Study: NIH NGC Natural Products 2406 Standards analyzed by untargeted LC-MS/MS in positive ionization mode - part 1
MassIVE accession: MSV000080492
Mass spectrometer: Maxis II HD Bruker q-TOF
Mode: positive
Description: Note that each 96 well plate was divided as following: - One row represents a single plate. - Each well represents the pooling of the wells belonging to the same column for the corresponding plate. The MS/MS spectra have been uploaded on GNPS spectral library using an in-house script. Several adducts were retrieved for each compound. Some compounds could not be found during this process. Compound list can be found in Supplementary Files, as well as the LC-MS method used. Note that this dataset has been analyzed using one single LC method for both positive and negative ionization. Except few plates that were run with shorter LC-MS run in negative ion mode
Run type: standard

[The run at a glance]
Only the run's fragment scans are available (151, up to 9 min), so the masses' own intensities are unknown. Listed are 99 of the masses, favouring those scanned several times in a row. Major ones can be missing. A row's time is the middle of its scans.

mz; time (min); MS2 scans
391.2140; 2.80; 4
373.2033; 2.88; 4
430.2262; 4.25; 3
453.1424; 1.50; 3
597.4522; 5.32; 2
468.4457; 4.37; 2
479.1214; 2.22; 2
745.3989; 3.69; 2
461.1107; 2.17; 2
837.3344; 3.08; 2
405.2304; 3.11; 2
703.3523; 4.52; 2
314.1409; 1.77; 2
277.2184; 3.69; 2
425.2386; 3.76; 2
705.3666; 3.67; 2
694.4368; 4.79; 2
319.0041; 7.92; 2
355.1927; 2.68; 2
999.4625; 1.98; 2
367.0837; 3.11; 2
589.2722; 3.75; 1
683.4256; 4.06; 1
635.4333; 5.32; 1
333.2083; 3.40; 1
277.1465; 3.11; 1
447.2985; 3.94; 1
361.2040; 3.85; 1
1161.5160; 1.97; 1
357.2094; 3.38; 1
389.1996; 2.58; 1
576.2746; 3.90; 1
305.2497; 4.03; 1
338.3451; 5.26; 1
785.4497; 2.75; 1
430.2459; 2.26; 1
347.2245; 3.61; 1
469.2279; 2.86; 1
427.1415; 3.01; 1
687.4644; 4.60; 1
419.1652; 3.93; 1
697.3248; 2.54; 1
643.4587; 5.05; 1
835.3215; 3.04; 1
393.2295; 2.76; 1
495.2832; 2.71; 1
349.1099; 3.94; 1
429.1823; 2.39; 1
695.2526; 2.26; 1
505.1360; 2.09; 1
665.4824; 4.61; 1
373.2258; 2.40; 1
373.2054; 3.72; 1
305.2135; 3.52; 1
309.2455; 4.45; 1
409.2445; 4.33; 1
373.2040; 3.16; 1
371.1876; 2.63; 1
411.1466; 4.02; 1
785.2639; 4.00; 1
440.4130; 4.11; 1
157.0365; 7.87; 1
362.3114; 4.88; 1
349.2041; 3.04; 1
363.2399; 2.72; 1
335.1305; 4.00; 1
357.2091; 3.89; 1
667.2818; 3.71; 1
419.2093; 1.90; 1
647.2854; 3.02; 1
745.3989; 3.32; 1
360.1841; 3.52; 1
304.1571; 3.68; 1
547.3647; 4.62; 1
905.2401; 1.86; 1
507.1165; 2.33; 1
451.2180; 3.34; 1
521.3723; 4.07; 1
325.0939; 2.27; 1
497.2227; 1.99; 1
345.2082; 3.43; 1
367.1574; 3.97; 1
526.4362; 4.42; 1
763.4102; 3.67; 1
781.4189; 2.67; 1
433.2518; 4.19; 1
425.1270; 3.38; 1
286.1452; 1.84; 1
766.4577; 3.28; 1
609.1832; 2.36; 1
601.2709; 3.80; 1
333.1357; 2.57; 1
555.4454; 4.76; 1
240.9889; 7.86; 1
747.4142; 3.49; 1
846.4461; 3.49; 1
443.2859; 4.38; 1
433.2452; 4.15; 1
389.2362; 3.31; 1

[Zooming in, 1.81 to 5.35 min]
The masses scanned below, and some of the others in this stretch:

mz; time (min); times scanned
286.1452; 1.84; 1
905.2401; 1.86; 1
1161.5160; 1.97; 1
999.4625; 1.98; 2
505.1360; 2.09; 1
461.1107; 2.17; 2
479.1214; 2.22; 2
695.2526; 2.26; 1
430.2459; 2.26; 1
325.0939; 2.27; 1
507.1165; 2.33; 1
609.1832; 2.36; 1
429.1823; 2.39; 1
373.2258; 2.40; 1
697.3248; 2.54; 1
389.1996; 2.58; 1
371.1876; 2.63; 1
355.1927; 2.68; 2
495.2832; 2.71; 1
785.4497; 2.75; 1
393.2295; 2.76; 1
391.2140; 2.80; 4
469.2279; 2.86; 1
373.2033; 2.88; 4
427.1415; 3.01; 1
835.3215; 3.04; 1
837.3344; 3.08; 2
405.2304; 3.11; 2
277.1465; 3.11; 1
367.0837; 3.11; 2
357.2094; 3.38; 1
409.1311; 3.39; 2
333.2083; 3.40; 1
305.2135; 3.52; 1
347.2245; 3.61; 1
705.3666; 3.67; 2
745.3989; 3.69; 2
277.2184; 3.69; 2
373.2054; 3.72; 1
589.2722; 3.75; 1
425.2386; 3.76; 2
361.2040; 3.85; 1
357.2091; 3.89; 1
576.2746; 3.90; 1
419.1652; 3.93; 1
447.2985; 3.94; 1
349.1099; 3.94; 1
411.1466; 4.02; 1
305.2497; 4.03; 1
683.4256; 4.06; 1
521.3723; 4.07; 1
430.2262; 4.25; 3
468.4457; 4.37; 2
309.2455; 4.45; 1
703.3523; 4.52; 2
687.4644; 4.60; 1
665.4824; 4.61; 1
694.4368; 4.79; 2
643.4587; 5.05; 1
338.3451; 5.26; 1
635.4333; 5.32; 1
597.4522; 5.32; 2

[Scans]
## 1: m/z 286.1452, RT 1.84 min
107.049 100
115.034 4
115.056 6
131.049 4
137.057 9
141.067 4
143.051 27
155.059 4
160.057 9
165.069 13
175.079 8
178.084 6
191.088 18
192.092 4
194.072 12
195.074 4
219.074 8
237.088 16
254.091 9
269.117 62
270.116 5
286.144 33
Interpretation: The ion is C17H20NO3+. Class: Isoquinolines and derivatives.
Peak assignments: 107.049: C7H7O+ loss of C10H13NO2; 131.049: C9H7O+ loss of C8H13NO2; 143.051: C10H7O+ loss of C7H13NO2; 165.069: C13H9+ loss of C4H11NO3; 269.117: C17H17O3+ loss of NH3; 286.144: C17H20NO3+ precursor

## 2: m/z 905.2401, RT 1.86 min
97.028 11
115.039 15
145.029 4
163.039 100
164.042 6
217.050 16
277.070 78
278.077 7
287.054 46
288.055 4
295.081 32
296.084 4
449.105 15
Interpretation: The ion is C41H45O23+. Class: Flavonoids.
Peak assignments: 97.028: C5H5O2+; 115.039: C5H7O3+; 145.029: C9H5O2+; 163.039: C9H7O3+; 217.050: C12H9O4+; 277.070: C14H13O6+; 287.054: C15H11O6+; 295.081: C14H15O7+

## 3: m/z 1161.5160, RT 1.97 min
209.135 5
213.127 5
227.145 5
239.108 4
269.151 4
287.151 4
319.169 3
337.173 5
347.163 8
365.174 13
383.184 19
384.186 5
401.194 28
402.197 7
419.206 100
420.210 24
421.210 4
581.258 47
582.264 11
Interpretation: [2M+H]+ of C29H40O12; probably CC12CCC3C(CCC4(OC5OC(CO)C(O)C(O)C5O)C5OC5CCC34O)C1(O)CC(O)C2c1ccc(=O)oc1 or a near isomer. Class: Steroids and steroid derivatives. Another ion of the same compound would help confirm this.
Peak assignments: 213.127: C15H17O+; 227.145: C16H19O+; 287.151: C14H23O6+; 347.163: C23H23O3+; 365.174: C23H25O4+; 383.184: C23H27O5+

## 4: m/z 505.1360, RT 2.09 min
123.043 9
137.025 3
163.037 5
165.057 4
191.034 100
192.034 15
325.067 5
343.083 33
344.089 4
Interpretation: Tentative composition C24H25O12+.
Peak assignments: 123.043: C7H7O2+; 165.057: C9H9O3+; 191.034: C10H7O4+; 325.067: C18H13O6+ loss of C6H12O6; 343.083: C18H15O7+ loss of C6H10O5

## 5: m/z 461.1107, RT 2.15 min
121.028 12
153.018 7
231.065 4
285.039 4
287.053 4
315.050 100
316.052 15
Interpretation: Tentative composition C22H21O11+.
Peak assignments: 121.028: C7H5O2+; 153.018: C7H5O4+; 285.039: C15H9O6+ loss of C7H12O5; 315.050: C16H11O7+ loss of C6H10O4

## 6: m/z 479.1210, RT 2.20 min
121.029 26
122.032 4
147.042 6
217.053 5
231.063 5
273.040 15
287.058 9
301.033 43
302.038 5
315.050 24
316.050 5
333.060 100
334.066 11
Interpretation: The ion is C22H23O12+.
Peak assignments: 121.029: C7H5O2+; 217.053: C5H13O9+; 231.063: C13H11O4+; 273.040: C14H9O6+; 301.033: C15H9O7+ loss of C7H14O5; 315.050: C16H11O7+ loss of C6H12O5; 333.060: C16H13O8+ loss of C6H10O4

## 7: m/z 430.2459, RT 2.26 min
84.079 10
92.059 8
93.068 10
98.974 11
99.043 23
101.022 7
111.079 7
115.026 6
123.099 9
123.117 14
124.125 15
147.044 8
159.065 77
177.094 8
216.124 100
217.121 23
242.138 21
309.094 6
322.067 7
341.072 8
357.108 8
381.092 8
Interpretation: Likely COC(=O)CCC(=O)OCCN1C(C)(C)CC(OC(=O)CCC(=O)OC)CC1(C)C (C21H35NO8, [M+H]+).
Peak assignments: 84.079: C5H10N+ tetrahydropyridinium (piperidine type); 93.068: C7H9+; 99.043: C5H7O2+; 101.022: C4H5O3+; 111.079: C7H11O+; 123.117: C9H15+; 147.044: C9H7O2+; 159.065: C7H11O4+ (*CCOC(=O)CCC(=O)OC); 216.124: C10H18NO4+; 217.121: C14H17O2+; 242.138: C12H20NO4+ loss of C9H16O4
Chance of each structure for C21H35NO8 [M+H]+: COC(=O)CCC(=O)OCCN1C(C)(C)CC(OC(=O)CCC(=O)OC)CC1(C)C (0.74); none of these (0.26)

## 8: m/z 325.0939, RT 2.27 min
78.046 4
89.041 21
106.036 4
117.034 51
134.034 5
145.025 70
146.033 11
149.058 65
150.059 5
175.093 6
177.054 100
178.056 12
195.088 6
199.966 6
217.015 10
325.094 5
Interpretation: Tentative composition C15H17O8+.
Peak assignments: 117.034: C8H5O+; 149.058: C9H9O2+ loss of C6H8O6; 177.054: C10H9O3+ loss of C5H8O5; 325.094: C15H17O8+ precursor

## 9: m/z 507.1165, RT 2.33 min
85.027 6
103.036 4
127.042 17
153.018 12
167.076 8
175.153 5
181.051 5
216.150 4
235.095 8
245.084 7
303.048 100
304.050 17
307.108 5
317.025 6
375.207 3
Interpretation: Tentative composition C23H23O13+. A better scan would help confirm this.
Peak assignments: 85.027: C4H5O2+; 153.018: C7H5O4+; 181.051: C9H9O4+; 235.095: C13H15O4+; 303.048: C15H11O7+

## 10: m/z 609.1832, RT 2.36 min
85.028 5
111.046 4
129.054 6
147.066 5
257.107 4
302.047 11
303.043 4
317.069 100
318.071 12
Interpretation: [M+H]+ of C28H32O15; a weak lead is COc1ccc(-c2oc3cc(O)cc(O)c3c(=O)c2OC2OC(C)C(O)C(O)C2OC2OC(CO)C(O)C(O)C2O)cc1 or something close to it.
Peak assignments: 85.028: C4H5O2+; 129.054: C6H9O3+; 147.066: C6H11O4+

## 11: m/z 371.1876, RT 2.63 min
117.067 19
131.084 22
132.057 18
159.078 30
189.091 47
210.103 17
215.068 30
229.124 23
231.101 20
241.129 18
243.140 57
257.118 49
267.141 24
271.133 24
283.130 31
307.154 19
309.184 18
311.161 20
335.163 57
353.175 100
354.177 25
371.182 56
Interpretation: Tentative composition C22H27O5+.
Peak assignments: 131.084: C10H11+; 189.091: C12H13O2+ loss of C10H14O3; 229.124: C15H17O2+ loss of C7H10O3; 231.101: C14H15O3+ loss of C8H12O2; 243.140: C16H19O2+ loss of C6H8O3; 257.118: C16H17O3+ loss of C6H10O2; 267.141: C18H19O2+ loss of C4H8O3; 271.133: C17H19O3+ loss of C5H8O2; 283.130: C18H19O3+ loss of C4H8O2; 307.154: C17H23O5+ loss of C5H4; 309.184: C21H25O2+ loss of CH2O3; 311.161: C20H23O3+ loss of C2H4O2; 335.163: C22H23O3+ loss of 2 H2O; 353.175: C22H25O4+ loss of H2O; 371.182: C22H27O5+ precursor

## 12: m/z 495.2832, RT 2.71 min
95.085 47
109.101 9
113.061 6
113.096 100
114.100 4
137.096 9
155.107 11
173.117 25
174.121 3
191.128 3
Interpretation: [M+H]+ of C23H42O11; a weak lead is CCC(C)C(CC(O)CC(=O)O)OC(=O)CC(O)CC(OC1OC(CO)C(O)C1O)C(C)CC or something close to it.
Peak assignments: 95.085: C7H11+; 109.101: C8H13+; 113.061: C6H9O2+; 113.096: C7H13O+; 137.096: C9H13O+; 155.107: C9H15O2+; 173.117: C9H17O3+
Chance of each structure for C23H42O11 [M+H]+: CCC(C)C(CC(O)CC(=O)O)OC(=O)CC(O)CC(OC1OC(CO)C(O)C1O)C(C)CC (0.37); none of these (0.63)

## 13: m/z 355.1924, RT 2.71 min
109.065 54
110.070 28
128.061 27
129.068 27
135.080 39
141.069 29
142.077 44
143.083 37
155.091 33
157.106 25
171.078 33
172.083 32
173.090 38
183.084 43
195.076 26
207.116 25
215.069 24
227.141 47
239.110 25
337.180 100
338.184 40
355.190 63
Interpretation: Tentative composition C22H27O4+. May be an in-source fragment. Much of the strong signal is not assigned to this ion.

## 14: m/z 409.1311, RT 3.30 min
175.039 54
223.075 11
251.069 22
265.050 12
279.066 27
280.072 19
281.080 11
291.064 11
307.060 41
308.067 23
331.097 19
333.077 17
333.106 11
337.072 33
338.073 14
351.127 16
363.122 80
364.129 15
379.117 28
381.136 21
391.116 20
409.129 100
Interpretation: Tentative composition C23H21O7+.
Peak assignments: 175.039: C10H7O3+; 223.075: C15H11O2+ loss of C8H10O5; 251.069: C16H11O3+ loss of C7H10O4; 265.050: C16H9O4+ loss of C7H12O3; 279.066: C17H11O4+ loss of C6H10O3; 281.080: C17H13O4+ loss of C6H8O3; 291.064: C18H11O4+ loss of C5H10O3; 307.060: C18H11O5+ loss of C5H10O2; 331.097: C21H15O4+ loss of C2H6O3; 333.077: C20H13O5+ loss of C3H8O2; 337.072: C19H13O6+ loss of C4H8O; 351.127: C21H19O5+ loss of C2H2O2; 363.122: C22H19O5+ loss of CH2O2; 379.117: C22H19O6+ loss of CH2O; 381.136: C22H21O6+ loss of CO; 391.116: C23H19O6+ loss of H2O; 409.129: C23H21O7+ precursor

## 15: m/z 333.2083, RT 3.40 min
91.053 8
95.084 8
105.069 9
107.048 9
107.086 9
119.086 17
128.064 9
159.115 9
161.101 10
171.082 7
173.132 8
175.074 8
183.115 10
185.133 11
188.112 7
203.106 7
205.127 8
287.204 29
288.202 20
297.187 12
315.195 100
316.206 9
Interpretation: The ion is C20H29O4+.
Peak assignments: 91.053: C7H7+; 95.084: C7H11+; 105.069: C8H9+; 107.048: C7H7O+; 107.086: C8H11+; 119.086: C9H11+; 159.115: C12H15+ loss of C8H14O4; 171.082: C12H11O+ loss of C8H18O3; 173.132: C13H17+ loss of C7H12O4; 175.074: C11H11O2+ loss of C9H18O2; 183.115: C14H15+ loss of C6H14O4; 185.133: C14H17+ loss of C6H12O4; 203.106: C13H15O2+ loss of C7H14O2; 287.204: C19H27O2+ loss of CH2O2; 297.187: C20H25O2+ loss of 2 H2O; 315.195: C20H27O3+ loss of H2O

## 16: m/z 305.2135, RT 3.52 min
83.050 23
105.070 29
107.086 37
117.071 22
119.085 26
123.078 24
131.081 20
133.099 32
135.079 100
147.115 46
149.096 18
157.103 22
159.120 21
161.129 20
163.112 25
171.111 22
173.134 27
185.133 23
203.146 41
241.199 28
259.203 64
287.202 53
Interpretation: The ion is C19H29O3+.
Peak assignments: 83.050: C5H7O+; 105.070: C8H9+; 107.086: C8H11+ loss of C11H18O3; 117.071: C9H9+ loss of C10H20O3; 119.085: C9H11+ loss of C10H18O3; 135.079: C9H11O+ loss of C10H18O2; 149.096: C10H13O+ loss of C9H16O2; 157.103: C12H13+ loss of C7H16O3; 163.112: C11H15O+ loss of C8H14O2; 173.134: C13H17+ loss of C6H12O3; 185.133: C14H17+ loss of C5H12O3; 259.203: C18H27O+ loss of CH2O2; 287.202: C19H27O2+ loss of H2O

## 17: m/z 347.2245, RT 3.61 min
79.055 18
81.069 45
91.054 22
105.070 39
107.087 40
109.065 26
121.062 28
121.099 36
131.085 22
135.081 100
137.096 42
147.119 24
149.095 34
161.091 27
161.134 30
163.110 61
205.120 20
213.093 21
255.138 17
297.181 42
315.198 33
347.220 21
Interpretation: Tentative composition C21H31O4+.
Peak assignments: 79.055: C6H7+; 81.069: C6H9+; 91.054: C7H7+; 105.070: C8H9+; 107.087: C8H11+; 109.065: C7H9O+; 121.099: C9H13+; 131.085: C10H11+; 135.081: C9H11O+; 137.096: C9H13O+; 149.095: C10H13O+ loss of C11H18O3; 161.134: C12H17+ loss of C9H14O4; 163.110: C11H15O+ loss of C10H16O3; 315.198: C20H27O3+ loss of CH4O; 347.220: C21H31O4+ precursor

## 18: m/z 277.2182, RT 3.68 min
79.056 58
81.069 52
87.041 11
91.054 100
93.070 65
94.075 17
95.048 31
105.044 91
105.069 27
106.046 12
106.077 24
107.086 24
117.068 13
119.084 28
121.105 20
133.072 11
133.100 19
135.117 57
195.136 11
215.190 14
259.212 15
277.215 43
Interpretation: The ion is C18H29O2+.
Peak assignments: 79.056: C6H7+ loss of C12H22O2; 81.069: C6H9+ loss of C12H20O2; 91.054: C7H7+ loss of C11H22O2; 93.070: C7H9+ loss of C11H20O2; 95.048: C6H7O+ loss of C12H22O; 105.069: C8H9+ loss of C10H20O2; 107.086: C8H11+ loss of C10H18O2; 117.068: C9H9+ loss of C9H20O2; 119.084: C9H11+ loss of C9H18O2; 133.100: C10H13+ loss of C8H16O2; 135.117: C10H15+ loss of C8H14O2; 195.136: C12H19O2+ loss of C6H10; 277.215: C18H29O2+ precursor

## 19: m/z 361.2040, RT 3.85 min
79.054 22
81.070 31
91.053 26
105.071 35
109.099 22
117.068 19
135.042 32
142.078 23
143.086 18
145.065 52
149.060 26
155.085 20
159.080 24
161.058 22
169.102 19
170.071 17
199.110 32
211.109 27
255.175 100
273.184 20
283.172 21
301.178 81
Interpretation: Likely formula C21H28O5 ([M+H]+, ion C21H29O5+).
Peak assignments: 79.054: C6H7+; 81.070: C6H9+; 91.053: C7H7+; 105.071: C8H9+; 109.099: C8H13+; 117.068: C9H9+; 143.086: C11H11+; 145.065: C10H9O+; 149.060: C9H9O2+; 155.085: C12H11+; 159.080: C11H11O+; 161.058: C10H9O2+; 169.102: C13H13+ loss of C8H16O5; 199.110: C14H15O+ loss of C7H14O4; 255.175: C18H23O+ loss of C3H6O4; 273.184: C18H25O2+ loss of C3H4O3; 283.172: C19H23O2+ loss of C2H6O3; 301.178: C19H25O3+ loss of C2H4O2

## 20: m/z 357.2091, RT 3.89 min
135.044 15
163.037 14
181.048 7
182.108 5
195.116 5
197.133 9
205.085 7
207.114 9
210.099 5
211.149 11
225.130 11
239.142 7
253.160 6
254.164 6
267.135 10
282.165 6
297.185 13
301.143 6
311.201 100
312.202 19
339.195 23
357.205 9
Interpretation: Likely formula C22H28O4 ([M+H]+, ion C22H29O4+).
Peak assignments: 135.044: C8H7O2+; 181.048: C9H9O4+ loss of C13H20; 195.116: C15H15+ loss of C7H14O4; 197.133: C15H17+ loss of C7H12O4; 205.085: C12H13O3+ loss of C10H16O; 211.149: C16H19+ loss of C6H10O4; 225.130: C16H17O+ loss of C6H12O3; 239.142: C17H19O+ loss of C5H10O3; 253.160: C18H21O+ loss of C4H8O3; 267.135: C18H19O2+ loss of C4H10O2; 297.185: C20H25O2+ loss of C2H4O2; 301.143: C18H21O4+ loss of C4H8; 311.201: C21H27O2+ loss of CH2O2; 339.195: C22H27O3+ loss of H2O; 357.205: C22H29O4+ precursor

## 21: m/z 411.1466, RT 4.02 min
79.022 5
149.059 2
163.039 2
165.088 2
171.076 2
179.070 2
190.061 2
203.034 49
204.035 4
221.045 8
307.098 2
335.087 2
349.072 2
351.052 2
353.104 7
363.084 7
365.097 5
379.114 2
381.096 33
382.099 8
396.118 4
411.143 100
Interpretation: Likely formula C23H22O7 ([M+H]+, ion C23H23O7+). Class: Isoflavonoids.
Peak assignments: 163.039: C9H7O3+; 179.070: C10H11O3+; 203.034: C11H7O4+; 221.045: C11H9O5+ loss of C12H14O2; 307.098: C19H15O4+ loss of C4H8O3; 349.072: C20H13O6+; 353.104: C20H17O6+ loss of C3H6O; 363.084: C21H15O6+; 381.096: C21H17O7+ loss of C2H6; 411.143: C23H23O7+ precursor
Chance of each structure for C23H22O7 [M+H]+: Toxicarolisoflavone, COc1cc(OC)c(-c2coc3c4c(cc(O)c3c2=O)OC(C)(C)C=C4)cc1OC (0.42); Usararotenoid C, COc1ccc2c(c1CC=C(C)C)OC1COc3cc4c(cc3C1(O)C2=O)OCO4 (0.11); COc1cc(OC)c(-c2coc3cc4c(c(O)c3c2=O)C=CC(C)(C)O4)cc1OC (0.08); none of these (0.39)

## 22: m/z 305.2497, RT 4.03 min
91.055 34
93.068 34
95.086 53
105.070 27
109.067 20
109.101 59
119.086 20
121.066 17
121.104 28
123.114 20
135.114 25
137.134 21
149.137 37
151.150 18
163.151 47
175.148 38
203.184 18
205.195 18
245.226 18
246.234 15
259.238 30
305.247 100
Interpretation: The ion is C20H33O2+. Class: Prenol lipids.
Peak assignments: 91.055: C7H7+; 93.068: C7H9+; 95.086: C7H11+; 105.070: C8H9+; 109.067: C7H9O+ loss of C13H24O; 109.101: C8H13+ loss of C12H20O2; 119.086: C9H11+ loss of C11H22O2; 121.066: C8H9O+ loss of C12H24O; 137.134: C10H17+ loss of C10H16O2; 175.148: C13H19+ loss of C7H14O2; 205.195: C15H25+ loss of C5H8O2; 245.226: C18H29+ loss of C2H4O2; 305.247: C20H33O2+ precursor

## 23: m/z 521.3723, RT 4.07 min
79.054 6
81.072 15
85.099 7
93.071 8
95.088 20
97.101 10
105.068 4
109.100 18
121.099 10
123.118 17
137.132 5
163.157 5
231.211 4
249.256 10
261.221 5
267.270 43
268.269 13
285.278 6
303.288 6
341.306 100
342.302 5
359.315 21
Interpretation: A weak lead: MGMG 18:0, C27H52O9, [M+H]+.
Peak assignments: 79.054: C6H7+; 81.072: C6H9+; 85.099: C6H13+; 93.071: C7H9+; 97.101: C7H13+; 109.100: C8H13+; 123.118: C9H15+; 137.132: C10H17+; 231.211: C17H27+; 249.256: C18H33+; 261.221: C18H29O+; 267.270: C18H35O+; 285.278: C18H37O2+; 303.288: C18H39O3+; 341.306: C21H41O3+ loss of C6H12O6; 359.315: C21H43O4+ loss of C6H10O5

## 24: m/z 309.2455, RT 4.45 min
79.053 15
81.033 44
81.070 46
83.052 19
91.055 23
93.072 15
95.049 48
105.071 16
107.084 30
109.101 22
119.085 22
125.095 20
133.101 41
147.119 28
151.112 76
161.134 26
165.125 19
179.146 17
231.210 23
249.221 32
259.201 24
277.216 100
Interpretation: Tentative composition C19H33O3+.
Peak assignments: 79.053: C6H7+; 81.033: C5H5O+; 81.070: C6H9+; 91.055: C7H7+; 93.072: C7H9+; 95.049: C6H7O+; 105.071: C8H9+; 107.084: C8H11+; 109.101: C8H13+; 119.085: C9H11+ loss of C10H22O3; 125.095: C8H13O+ loss of C11H20O2; 133.101: C10H13+ loss of C9H20O3; 151.112: C10H15O+ loss of C9H18O2; 161.134: C12H17+ loss of C7H16O3; 231.210: C17H27+ loss of C2H6O3; 249.221: C17H29O+ loss of C2H4O2; 277.216: C18H29O2+ loss of CH4O

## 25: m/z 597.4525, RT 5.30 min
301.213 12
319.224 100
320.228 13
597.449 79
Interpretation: Tentative composition C36H62NaO5+.
Chance of each structure for C36H62O5 [M+Na]+: CCC=CCC=CCC(O)CCCCCCCCC(=O)OC(CC=CCC=CCC)CCCCCCCCC(=O)O (0.10); CCC=CCCC(O)CC=CCCCCCCCC(=O)OC(CC=CCCCCCCCC(=O)O)CCC=CCC (0.05); none of these (0.85)

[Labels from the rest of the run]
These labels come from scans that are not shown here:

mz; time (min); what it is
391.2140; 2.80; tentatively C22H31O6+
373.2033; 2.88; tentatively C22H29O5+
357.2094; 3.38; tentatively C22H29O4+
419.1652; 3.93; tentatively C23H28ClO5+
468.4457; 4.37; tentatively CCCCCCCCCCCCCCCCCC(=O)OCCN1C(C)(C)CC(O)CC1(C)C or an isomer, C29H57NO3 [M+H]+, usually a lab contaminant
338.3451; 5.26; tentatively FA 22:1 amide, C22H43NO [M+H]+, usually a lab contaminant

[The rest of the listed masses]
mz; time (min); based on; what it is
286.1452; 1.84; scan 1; C17H20NO3+
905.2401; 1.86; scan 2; C41H45O23+
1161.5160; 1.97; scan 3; likely CC12CCC3C(CCC4(OC5OC(CO)C(O)C(O)C5O)C5OC5CCC34O)C1(O)CC(O)C2c1ccc(=O)oc1 or an isomer, C29H40O12 [2M+H]+
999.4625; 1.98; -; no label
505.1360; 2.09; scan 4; tentatively C24H25O12+
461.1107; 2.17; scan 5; tentatively C22H21O11+
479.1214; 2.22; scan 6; C22H23O12+
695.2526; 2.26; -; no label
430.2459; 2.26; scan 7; likely COC(=O)CCC(=O)OCCN1C(C)(C)CC(OC(=O)CCC(=O)OC)CC1(C)C, C21H35NO8 [M+H]+, usually a lab contaminant
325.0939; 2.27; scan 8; tentatively C15H17O8+
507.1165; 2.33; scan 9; tentatively C23H23O13+
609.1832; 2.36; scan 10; tentatively COc1ccc(-c2oc3cc(O)cc(O)c3c(=O)c2OC2OC(C)C(O)C(O)C2OC2OC(CO)C(O)C(O)C2O)cc1 or an isomer, C28H32O15 [M+H]+
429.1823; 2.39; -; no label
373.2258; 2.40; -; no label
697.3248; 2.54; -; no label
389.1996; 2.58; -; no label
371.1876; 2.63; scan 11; tentatively C22H27O5+
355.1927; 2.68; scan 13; tentatively C22H27O4+ (the spectrum may be mixed)
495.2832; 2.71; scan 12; tentatively CCC(C)C(CC(O)CC(=O)O)OC(=O)CC(O)CC(OC1OC(CO)C(O)C1O)C(C)CC or an isomer, C23H42O11 [M+H]+
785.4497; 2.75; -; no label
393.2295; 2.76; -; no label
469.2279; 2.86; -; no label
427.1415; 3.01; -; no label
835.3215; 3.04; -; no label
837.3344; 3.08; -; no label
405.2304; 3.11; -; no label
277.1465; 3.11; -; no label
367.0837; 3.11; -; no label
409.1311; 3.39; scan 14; tentatively C23H21O7+
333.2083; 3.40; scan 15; C20H29O4+
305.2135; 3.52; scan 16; C19H29O3+
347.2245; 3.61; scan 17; tentatively C21H31O4+
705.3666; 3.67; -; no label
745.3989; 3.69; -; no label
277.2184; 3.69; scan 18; C18H29O2+
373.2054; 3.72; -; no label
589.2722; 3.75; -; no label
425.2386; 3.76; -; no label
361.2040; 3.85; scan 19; probably C21H28O5 [M+H]+
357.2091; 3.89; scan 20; probably C22H28O4 [M+H]+
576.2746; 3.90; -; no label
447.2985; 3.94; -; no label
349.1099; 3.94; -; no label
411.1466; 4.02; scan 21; probably C23H22O7 [M+H]+
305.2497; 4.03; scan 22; C20H33O2+
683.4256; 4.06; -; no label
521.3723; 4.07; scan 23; tentatively MGMG 18:0, C27H52O9 [M+H]+
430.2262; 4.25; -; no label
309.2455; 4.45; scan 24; tentatively C19H33O3+
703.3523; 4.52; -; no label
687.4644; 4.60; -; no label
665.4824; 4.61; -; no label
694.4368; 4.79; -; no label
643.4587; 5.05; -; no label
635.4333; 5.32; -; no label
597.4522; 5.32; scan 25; tentatively C36H62NaO5+